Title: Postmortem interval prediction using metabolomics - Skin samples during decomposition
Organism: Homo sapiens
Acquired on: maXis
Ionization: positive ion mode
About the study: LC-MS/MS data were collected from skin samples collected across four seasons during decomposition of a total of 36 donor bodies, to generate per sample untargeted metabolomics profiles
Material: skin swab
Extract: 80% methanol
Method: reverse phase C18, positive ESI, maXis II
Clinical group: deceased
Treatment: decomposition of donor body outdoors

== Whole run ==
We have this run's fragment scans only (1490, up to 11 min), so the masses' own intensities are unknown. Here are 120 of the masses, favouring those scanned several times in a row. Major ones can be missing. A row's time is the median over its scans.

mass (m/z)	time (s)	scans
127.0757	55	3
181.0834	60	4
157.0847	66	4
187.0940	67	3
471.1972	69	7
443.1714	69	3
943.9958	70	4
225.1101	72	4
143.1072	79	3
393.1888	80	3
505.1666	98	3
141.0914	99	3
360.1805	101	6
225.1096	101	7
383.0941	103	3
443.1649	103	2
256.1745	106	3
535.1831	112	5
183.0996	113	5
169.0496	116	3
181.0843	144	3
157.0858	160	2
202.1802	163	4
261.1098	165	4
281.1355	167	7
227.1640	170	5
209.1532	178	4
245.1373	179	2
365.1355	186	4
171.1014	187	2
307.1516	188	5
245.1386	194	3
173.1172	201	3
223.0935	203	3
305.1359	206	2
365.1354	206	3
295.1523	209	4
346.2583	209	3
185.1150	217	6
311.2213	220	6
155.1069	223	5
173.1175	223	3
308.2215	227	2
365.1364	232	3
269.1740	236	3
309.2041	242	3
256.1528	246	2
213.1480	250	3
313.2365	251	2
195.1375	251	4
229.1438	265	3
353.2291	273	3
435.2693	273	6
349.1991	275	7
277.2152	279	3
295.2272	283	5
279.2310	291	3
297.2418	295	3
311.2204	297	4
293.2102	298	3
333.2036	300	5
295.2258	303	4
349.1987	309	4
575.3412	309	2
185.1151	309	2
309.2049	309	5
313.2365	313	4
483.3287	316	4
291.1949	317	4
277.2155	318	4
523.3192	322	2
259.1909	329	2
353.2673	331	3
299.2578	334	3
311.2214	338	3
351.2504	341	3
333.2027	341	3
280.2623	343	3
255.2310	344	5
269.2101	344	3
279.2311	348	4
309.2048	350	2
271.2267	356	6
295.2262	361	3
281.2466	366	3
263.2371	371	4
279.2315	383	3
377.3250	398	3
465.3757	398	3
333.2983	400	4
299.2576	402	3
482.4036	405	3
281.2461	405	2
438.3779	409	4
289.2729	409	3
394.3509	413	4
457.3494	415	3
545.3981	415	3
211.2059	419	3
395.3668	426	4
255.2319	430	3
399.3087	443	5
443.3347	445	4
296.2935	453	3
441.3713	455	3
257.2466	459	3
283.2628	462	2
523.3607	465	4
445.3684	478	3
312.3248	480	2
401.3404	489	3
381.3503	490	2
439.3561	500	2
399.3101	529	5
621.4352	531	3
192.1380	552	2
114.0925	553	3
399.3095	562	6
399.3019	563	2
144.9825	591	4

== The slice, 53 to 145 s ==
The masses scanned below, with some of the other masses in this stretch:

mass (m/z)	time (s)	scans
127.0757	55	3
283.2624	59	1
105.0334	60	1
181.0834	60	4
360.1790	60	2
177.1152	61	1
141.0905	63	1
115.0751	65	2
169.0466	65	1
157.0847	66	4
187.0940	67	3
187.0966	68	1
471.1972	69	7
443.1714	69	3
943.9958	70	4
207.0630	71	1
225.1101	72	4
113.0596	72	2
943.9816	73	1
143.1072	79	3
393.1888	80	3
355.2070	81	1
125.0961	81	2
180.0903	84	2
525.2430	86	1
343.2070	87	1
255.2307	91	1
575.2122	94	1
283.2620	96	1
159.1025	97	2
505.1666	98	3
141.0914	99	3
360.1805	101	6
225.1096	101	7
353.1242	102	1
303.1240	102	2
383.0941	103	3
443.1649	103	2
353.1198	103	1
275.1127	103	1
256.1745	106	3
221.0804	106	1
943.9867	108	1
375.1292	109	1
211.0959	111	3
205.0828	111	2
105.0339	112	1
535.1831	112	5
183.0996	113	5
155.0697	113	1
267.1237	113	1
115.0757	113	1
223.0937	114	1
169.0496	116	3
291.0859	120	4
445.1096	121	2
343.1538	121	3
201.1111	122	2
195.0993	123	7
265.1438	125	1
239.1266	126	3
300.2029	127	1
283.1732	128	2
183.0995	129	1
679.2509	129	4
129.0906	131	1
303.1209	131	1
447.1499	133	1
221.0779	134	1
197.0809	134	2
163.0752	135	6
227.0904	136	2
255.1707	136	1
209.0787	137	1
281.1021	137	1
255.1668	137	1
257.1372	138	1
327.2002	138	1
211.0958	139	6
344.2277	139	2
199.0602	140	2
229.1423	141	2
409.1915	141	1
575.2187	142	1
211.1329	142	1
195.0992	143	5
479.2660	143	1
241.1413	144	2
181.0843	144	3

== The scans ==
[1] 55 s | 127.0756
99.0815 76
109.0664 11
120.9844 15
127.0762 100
Ion formula C7H11O2+; adduct and structure open.
Structure candidates for C7H10O2 [M+H]+, most likely first: CC1CC(C)C(=O)C1=O, p=0.19; 2-methyl-5-oxohex-2-enal, CC(=O)CC=C(C)C=O, p=0.07; 3,3-dimethyl-4-methylideneoxolan-2-one, C=C1COC(=O)C1(C)C, p=0.07; something else, p=0.67
Peak assignments: m/z 127.0762 C7H11O2+ precursor; m/z 109.0664 C7H9O+ loss of H2O; m/z 99.0815 C6H11O+ loss of CO

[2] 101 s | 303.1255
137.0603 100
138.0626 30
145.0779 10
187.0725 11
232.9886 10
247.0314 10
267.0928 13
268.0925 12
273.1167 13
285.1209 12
Losses from the precursor: CH2O to 273.1167. Ranked ion formulas (unconfirmed): C15H19N4OS+, score 0.12.

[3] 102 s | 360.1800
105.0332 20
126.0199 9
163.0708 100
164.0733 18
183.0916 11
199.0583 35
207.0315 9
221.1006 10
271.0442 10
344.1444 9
Ion formula probably C20H26NO5+. This scan alone may not settle the call. Much of the strong signal is not assigned to this ion.

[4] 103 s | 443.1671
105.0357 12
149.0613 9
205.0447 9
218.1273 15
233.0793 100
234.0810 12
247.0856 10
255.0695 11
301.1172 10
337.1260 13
Ion formula C22H28NaO8+; adduct and structure open. This scan alone may not settle the call.
Peak assignments: m/z 149.0613 C9H9O2+

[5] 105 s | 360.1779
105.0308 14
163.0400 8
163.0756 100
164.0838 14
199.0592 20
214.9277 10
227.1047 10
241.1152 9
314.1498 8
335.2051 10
Tentatively Di(propylene glycol) dibenzoate, CC(COCC(C)OC(=O)c1ccccc1)OC(=O)c1ccccc1 (C20H22O5, [M+NH4]+). This scan alone may not settle the call.
Structure candidates for C20H22O5 [M+NH4]+, most likely first: Di(propylene glycol) dibenzoate, CC(COCC(C)OC(=O)c1ccccc1)OC(=O)c1ccccc1, p=0.56; 3-(3-benzoyloxypropoxy)propyl benzoate, O=C(OCCCOCCCOC(=O)c1ccccc1)c1ccccc1, p=0.09; 2-(2-benzoyloxypropoxy)propyl benzoate, CC(COC(=O)c1ccccc1)OCC(C)OC(=O)c1ccccc1, p=0.09; something else, p=0.26
Peak assignments: m/z 227.1047 C15H15O2+; m/z 199.0592 C9H11O5+; m/z 163.0756 C10H11O2+; m/z 163.0400 C9H7O3+

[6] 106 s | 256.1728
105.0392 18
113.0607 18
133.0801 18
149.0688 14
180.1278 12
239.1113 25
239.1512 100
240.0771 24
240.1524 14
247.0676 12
Ion formula probably C10H26NO6+. This scan alone may not settle the call. Much of the strong signal is not assigned to this ion.

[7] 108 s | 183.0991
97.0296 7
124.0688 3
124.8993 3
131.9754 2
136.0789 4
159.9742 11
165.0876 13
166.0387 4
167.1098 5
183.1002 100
Ion formula probably C10H15O3+. This scan alone may not settle the call.

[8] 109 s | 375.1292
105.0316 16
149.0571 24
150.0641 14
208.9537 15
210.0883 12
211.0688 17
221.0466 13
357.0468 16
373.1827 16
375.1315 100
Ranked ion formulas (unconfirmed): C17H19N4O6+, score 0.10.

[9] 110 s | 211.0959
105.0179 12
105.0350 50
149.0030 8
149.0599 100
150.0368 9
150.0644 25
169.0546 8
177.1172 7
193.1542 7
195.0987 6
Likely 2-(2-Hydroxyethoxy)ethyl benzoate, O=C(OCCOCCO)c1ccccc1 (C11H14O4, [M+H]+). This scan alone may not settle the call.
Structure candidates for C11H14O4 [M+H]+, most likely first: 2-(2-Hydroxyethoxy)ethyl benzoate, O=C(OCCOCCO)c1ccccc1, p=0.76; something else, p=0.24
Peak assignments: m/z 149.0599 C9H9O2+ (*CCOC(=O)c1ccccc1); m/z 105.0350 C7H5O+ benzoyl; m/z 105.0179 C3H5O4+

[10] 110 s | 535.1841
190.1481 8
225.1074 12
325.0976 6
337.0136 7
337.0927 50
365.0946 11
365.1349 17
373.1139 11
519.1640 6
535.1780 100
Ranked ion formulas (unconfirmed): C24H31N4O8S+, score 0.09.

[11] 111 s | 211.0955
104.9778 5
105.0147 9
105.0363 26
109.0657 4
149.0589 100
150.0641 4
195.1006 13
Likely 2-(2-Hydroxyethoxy)ethyl benzoate, O=C(OCCOCCO)c1ccccc1 (C11H14O4, [M+H]+). Likely class: Benzene and substituted derivatives. This scan alone may not settle the call.
Structure candidates for C11H14O4 [M+H]+, most likely first: 2-(2-Hydroxyethoxy)ethyl benzoate, O=C(OCCOCCO)c1ccccc1, p=0.76; something else, p=0.24
Peak assignments: m/z 149.0589 C9H9O2+ (*CCOC(=O)c1ccccc1); m/z 109.0657 C7H9O+

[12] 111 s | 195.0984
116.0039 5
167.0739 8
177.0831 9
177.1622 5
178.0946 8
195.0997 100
Ion formula C9H16NaO3+; adduct and structure open. This ion alone may not settle the call.

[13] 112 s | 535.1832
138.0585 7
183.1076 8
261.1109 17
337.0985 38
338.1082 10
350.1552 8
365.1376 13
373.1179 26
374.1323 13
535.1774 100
Ranked ion formulas (unconfirmed): C24H31N4O8S+, score 0.08.

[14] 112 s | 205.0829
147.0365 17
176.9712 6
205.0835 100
Ion formula C10H14NaO3+; adduct and structure open. This ion alone may not settle the call.

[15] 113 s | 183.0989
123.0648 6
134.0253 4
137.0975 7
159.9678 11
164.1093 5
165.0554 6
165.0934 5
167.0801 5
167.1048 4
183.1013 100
Ion formula C10H15O3+; adduct and structure open. This scan alone may not settle the call.

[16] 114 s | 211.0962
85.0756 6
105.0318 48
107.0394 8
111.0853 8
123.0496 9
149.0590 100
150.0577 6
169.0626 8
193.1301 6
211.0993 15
Likely 2-(2-Hydroxyethoxy)ethyl benzoate, O=C(OCCOCCO)c1ccccc1 (C11H14O4, [M+H]+). This scan alone may not settle the call.
Structure candidates for C11H14O4 [M+H]+, most likely first: 2-(2-Hydroxyethoxy)ethyl benzoate, O=C(OCCOCCO)c1ccccc1, p=0.77; something else, p=0.23
Peak assignments: m/z 149.0590 C9H9O2+ (*CCOC(=O)c1ccccc1); m/z 105.0318 C7H5O+ benzoyl

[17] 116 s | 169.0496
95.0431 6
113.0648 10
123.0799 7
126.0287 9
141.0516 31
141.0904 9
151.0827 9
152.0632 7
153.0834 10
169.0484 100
Ion formula C8H9O4+; adduct and structure open. This scan alone may not settle the call.

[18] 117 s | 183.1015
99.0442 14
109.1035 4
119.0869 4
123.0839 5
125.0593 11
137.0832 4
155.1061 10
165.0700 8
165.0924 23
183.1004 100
C10H15O3+; most likely C10H14O3 as [M+H]+. No structure assigned.
Peak assignments: m/z 183.1004 C10H15O3+ precursor; m/z 165.0924 C10H13O2+ loss of H2O; m/z 155.1061 C9H15O2+ loss of CO; m/z 125.0593 C7H9O2+ loss of C3H6O; m/z 119.0869 C9H11+ loss of CH2O2 + H2O; m/z 99.0442 C5H7O2+ loss of C5H8O

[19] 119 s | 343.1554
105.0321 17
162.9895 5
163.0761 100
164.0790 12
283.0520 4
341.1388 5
Tentatively Di(propylene glycol) dibenzoate, CC(COCC(C)OC(=O)c1ccccc1)OC(=O)c1ccccc1 (C20H22O5, [M+H]+). This scan alone may not settle the call.
Structure candidates for C20H22O5 [M+H]+, most likely first: Di(propylene glycol) dibenzoate, CC(COCC(C)OC(=O)c1ccccc1)OC(=O)c1ccccc1, p=0.61; 3-(3-benzoyloxypropoxy)propyl benzoate, O=C(OCCCOCCCOC(=O)c1ccccc1)c1ccccc1, p=0.09; 2-(2-benzoyloxypropoxy)propyl benzoate, CC(COC(=O)c1ccccc1)OCC(C)OC(=O)c1ccccc1, p=0.06; something else, p=0.24
Peak assignments: m/z 163.0761 C10H11O2+; m/z 105.0321 C7H5O+

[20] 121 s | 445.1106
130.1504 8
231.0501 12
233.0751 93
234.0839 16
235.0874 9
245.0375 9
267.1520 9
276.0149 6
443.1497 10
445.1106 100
Ion formula probably C20H22NaO10+. This ion alone may not settle the call.

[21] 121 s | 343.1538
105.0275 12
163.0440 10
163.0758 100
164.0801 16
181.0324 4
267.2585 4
[M+H]+ of C20H22O5; probably Di(propylene glycol) dibenzoate, CC(COCC(C)OC(=O)c1ccccc1)OC(=O)c1ccccc1 or a near isomer. This scan alone may not settle the call.
Structure candidates for C20H22O5 [M+H]+, most likely first: Di(propylene glycol) dibenzoate, CC(COCC(C)OC(=O)c1ccccc1)OC(=O)c1ccccc1, p=0.35; 2-(2-benzoyloxypropoxy)propyl benzoate, CC(COC(=O)c1ccccc1)OCC(C)OC(=O)c1ccccc1, p=0.03; something else, p=0.62
Peak assignments: m/z 163.0758 C10H11O2+

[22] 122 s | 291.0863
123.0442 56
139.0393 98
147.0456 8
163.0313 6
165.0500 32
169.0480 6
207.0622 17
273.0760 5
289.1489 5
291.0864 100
Likely epicatechin, Oc1cc(O)c2c(c1)OC(c1ccc(O)c(O)c1)C(O)C2 (C15H14O6, [M+H]+). Likely class: Flavonoids.
Structure candidates for C15H14O6 [M+H]+, most likely first: epicatechin, Oc1cc(O)c2c(c1)OC(c1ccc(O)c(O)c1)C(O)C2, p=0.80; something else, p=0.20
Peak assignments: m/z 291.0864 C15H15O6+ precursor; m/z 273.0760 C15H13O5+ loss of H2O; m/z 169.0480 C8H9O4+; m/z 147.0456 C9H7O2+; m/z 139.0393 C7H7O3+; m/z 123.0442 C7H7O2+

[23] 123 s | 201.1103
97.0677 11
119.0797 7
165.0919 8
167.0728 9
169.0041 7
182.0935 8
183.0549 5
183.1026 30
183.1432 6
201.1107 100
Ion formula probably C10H17O4+. This scan alone may not settle the call.

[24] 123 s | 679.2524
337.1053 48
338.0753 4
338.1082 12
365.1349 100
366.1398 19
Ranked ion formulas (unconfirmed): C33H43O15+, score 0.11.

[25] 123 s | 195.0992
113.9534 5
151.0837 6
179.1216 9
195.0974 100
Ion formula probably C9H16NaO3+. This ion alone may not settle the call.

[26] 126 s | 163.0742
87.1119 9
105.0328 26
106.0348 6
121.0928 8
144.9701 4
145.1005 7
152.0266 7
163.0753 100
Ion formula probably C10H11O2+.

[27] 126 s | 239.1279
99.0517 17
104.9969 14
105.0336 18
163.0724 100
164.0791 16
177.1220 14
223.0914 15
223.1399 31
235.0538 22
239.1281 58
C13H19O4+; most likely C13H18O4 as [M+H]+. No structure assigned. Much of the strong signal is not assigned to this ion.

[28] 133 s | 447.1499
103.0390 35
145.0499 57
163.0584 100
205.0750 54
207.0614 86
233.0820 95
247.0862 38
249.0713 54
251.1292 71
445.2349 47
By mass alone: 103.0390 C4H7O3+. Ranked ion formulas (unconfirmed): C20H23N4O8+, score 0.08.

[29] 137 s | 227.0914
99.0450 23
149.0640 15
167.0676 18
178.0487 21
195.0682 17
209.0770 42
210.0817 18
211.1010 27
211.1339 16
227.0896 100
Ion formula probably C11H15O5+. This scan alone may not settle the call.

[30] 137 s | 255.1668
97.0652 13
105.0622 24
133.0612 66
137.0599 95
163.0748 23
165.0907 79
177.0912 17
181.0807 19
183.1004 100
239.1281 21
Ranked ion formulas (unconfirmed): C13H23N2O3+, score 0.12.

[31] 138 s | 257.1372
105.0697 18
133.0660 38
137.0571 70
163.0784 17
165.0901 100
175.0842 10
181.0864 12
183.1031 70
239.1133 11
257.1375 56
Ion formula probably C13H21O5+.
Peak assignments: m/z 257.1375 C13H21O5+ precursor; m/z 183.1031 C10H15O3+ loss of C3H6O2; m/z 181.0864 C10H13O3+ loss of C3H8O2; m/z 165.0901 C10H13O2+ loss of C3H8O3; m/z 133.0660 C9H9O+; m/z 105.0697 C8H9+

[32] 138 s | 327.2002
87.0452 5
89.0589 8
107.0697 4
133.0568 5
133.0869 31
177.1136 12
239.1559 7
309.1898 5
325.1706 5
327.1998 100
Tentatively heptaethylene glycol, OCCOCCOCCOCCOCCOCCOCCO (C14H30O8, [M+H]+). Likely class: Organooxygen compounds.
Structure candidates for C14H30O8 [M+H]+, most likely first: heptaethylene glycol, OCCOCCOCCOCCOCCOCCOCCO, p=0.61; something else, p=0.39
Peak assignments: m/z 327.1998 C14H31O8+ precursor; m/z 309.1898 C14H29O7+ loss of H2O; m/z 177.1136 C8H17O4+; m/z 133.0869 C6H13O3+; m/z 107.0697 C4H11O3+; m/z 89.0589 C4H9O2+; m/z 87.0452 C4H7O2+

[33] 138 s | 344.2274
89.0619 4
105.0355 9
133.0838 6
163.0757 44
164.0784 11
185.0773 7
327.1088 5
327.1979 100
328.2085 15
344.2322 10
Elutes with scan 32, and together they fit one molecule, C14H30O8, as [M+H]+ there and [M+NH4]+ here. Likely heptaethylene glycol, OCCOCCOCCOCCOCCOCCOCCO (C14H30O8, [M+NH4]+). This scan alone may not settle the call.
Structure candidates for C14H30O8 [M+NH4]+, most likely first: heptaethylene glycol, OCCOCCOCCOCCOCCOCCOCCO, p=0.86; something else, p=0.14
Peak assignments: m/z 344.2322 C14H34NO8+ precursor; m/z 327.1979 C14H31O8+ loss of NH3; m/z 163.0757 C10H11O2+

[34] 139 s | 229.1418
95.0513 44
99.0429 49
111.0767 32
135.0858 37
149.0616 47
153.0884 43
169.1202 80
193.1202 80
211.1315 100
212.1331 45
Ion formula probably C12H21O4+. Much of the strong signal is not assigned to this ion.

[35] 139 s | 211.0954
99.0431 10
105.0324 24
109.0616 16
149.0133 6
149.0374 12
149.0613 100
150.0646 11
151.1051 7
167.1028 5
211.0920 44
Ion formula probably C11H15O4+.
Structure candidates for C11H14O4 [M+H]+, most likely first: 2-(2-Hydroxyethoxy)ethyl benzoate, O=C(OCCOCCO)c1ccccc1, p=0.32; something else, p=0.68
Peak assignments: m/z 149.0613 C9H9O2+ loss of C2H6O2; m/z 105.0324 C7H5O+; m/z 99.0431 C5H7O2+

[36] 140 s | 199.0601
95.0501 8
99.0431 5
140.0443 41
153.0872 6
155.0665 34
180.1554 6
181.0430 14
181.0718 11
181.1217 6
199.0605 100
C9H11O5+; most likely C9H10O5 as [M+H]+. No structure assigned.

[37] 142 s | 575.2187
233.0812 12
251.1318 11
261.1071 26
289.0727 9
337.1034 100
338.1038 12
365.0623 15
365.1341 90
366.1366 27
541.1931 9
Ion formula probably C31H36NaO9+. This scan alone may not settle the call.
Peak assignments: m/z 365.1341 C20H22NaO5+; m/z 337.1034 C18H18NaO5+; m/z 289.0727 C15H13O6+; m/z 261.1071 C13H18NaO4+; m/z 233.0812 C13H13O4+

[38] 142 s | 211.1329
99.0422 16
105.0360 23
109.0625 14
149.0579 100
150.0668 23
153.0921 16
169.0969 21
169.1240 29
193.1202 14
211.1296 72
Losses from the precursor: C2H2O to 169.1240. By mass alone: 169.1240 C10H17O2+.

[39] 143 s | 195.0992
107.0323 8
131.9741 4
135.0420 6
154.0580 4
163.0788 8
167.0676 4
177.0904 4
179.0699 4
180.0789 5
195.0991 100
Losses from the precursor: H2O to 177.0904, C2H4 to 167.0676.

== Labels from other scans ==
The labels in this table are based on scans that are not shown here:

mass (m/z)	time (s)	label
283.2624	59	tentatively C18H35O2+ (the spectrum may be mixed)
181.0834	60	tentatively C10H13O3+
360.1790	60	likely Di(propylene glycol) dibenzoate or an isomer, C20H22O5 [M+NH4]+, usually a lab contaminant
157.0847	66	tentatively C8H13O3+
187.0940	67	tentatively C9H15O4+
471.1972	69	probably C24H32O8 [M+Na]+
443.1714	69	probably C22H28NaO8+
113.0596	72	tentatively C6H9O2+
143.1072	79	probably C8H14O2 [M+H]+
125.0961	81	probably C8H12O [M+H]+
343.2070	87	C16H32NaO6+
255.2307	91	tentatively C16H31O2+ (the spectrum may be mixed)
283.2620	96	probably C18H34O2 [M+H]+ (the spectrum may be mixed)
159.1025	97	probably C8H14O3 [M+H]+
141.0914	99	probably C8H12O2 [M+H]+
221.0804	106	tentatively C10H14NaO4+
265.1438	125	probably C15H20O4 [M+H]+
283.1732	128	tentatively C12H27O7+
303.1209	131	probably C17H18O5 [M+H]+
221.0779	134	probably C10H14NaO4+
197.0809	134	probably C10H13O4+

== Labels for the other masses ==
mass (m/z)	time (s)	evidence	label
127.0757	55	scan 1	C7H11O2+
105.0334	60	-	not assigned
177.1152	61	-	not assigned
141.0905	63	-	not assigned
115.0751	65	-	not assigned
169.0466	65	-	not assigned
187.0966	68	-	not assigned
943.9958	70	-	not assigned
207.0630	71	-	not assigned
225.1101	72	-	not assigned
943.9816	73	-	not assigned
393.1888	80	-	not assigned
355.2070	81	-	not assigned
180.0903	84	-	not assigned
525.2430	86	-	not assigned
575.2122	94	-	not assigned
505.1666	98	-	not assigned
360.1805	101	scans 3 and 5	tentatively Di(propylene glycol) dibenzoate, C20H22O5 [M+NH4]+, usually a lab contaminant
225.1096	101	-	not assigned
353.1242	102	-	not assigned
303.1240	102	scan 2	not assigned
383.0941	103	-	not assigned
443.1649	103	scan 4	probably C22H28NaO8+
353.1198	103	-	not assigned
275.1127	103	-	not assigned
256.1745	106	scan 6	tentatively C10H26NO6+ (the spectrum may be mixed)
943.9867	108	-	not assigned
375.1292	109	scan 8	not assigned
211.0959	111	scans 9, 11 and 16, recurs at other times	likely 2-(2-Hydroxyethoxy)ethyl benzoate, C11H14O4 [M+H]+, usually a lab contaminant (perhaps background, or a peak's tail)
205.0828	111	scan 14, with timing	probably [M+Na]+ of the molecule that gives 183.0996 (C10H14O3)
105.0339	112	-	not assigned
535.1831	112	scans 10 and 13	not assigned
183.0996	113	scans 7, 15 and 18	probably C10H14O3 [M+H]+
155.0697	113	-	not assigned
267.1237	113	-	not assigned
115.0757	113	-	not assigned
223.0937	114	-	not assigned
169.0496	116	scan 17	probably C8H9O4+
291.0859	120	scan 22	likely epicatechin, C15H14O6 [M+H]+
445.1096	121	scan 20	tentatively C20H22NaO10+
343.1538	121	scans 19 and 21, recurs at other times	likely Di(propylene glycol) dibenzoate or an isomer, C20H22O5 [M+H]+, usually a lab contaminant (perhaps background, or a peak's tail)
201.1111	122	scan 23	tentatively C10H17O4+
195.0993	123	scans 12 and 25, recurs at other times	probably C9H16NaO3+ (perhaps background, or a peak's tail)
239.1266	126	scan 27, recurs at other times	probably C13H18O4 [M+H]+ (the spectrum may be mixed) (perhaps background, or a peak's tail)
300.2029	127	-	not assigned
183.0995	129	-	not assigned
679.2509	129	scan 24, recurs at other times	not assigned (perhaps background, or a peak's tail)
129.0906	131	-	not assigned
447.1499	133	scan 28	not assigned
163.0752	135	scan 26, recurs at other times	tentatively C10H11O2+ (perhaps background, or a peak's tail)
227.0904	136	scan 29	tentatively C11H15O5+
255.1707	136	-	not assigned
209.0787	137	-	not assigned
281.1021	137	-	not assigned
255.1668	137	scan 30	not assigned
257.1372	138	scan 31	tentatively C13H21O5+
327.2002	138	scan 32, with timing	probably [M+H]+ of the molecule that gives 344.2277 (likely heptaethylene glycol), usually a lab contaminant
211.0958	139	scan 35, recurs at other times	tentatively C11H15O4+ (perhaps background, or a peak's tail)
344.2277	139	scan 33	likely heptaethylene glycol, C14H30O8 [M+NH4]+, usually a lab contaminant
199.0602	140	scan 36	probably C9H10O5 [M+H]+
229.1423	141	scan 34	tentatively C12H21O4+ (the spectrum may be mixed)
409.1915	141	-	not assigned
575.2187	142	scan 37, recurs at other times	tentatively C31H36NaO9+ (perhaps background, or a peak's tail)
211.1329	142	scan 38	not assigned
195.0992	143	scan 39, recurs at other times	not assigned (perhaps background, or a peak's tail)
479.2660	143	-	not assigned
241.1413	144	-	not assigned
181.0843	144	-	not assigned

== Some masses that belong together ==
- At 113 s, 2 masses probably come from one molecule, C10H14O3: 183.0996 [M+H]+ and 205.0828 [M+Na]+.
- At 139 s, 2 masses probably come from one molecule, likely heptaethylene glycol (C14H30O8), usually a lab contaminant: 344.2277 [M+NH4]+ and 327.2002 [M+H]+.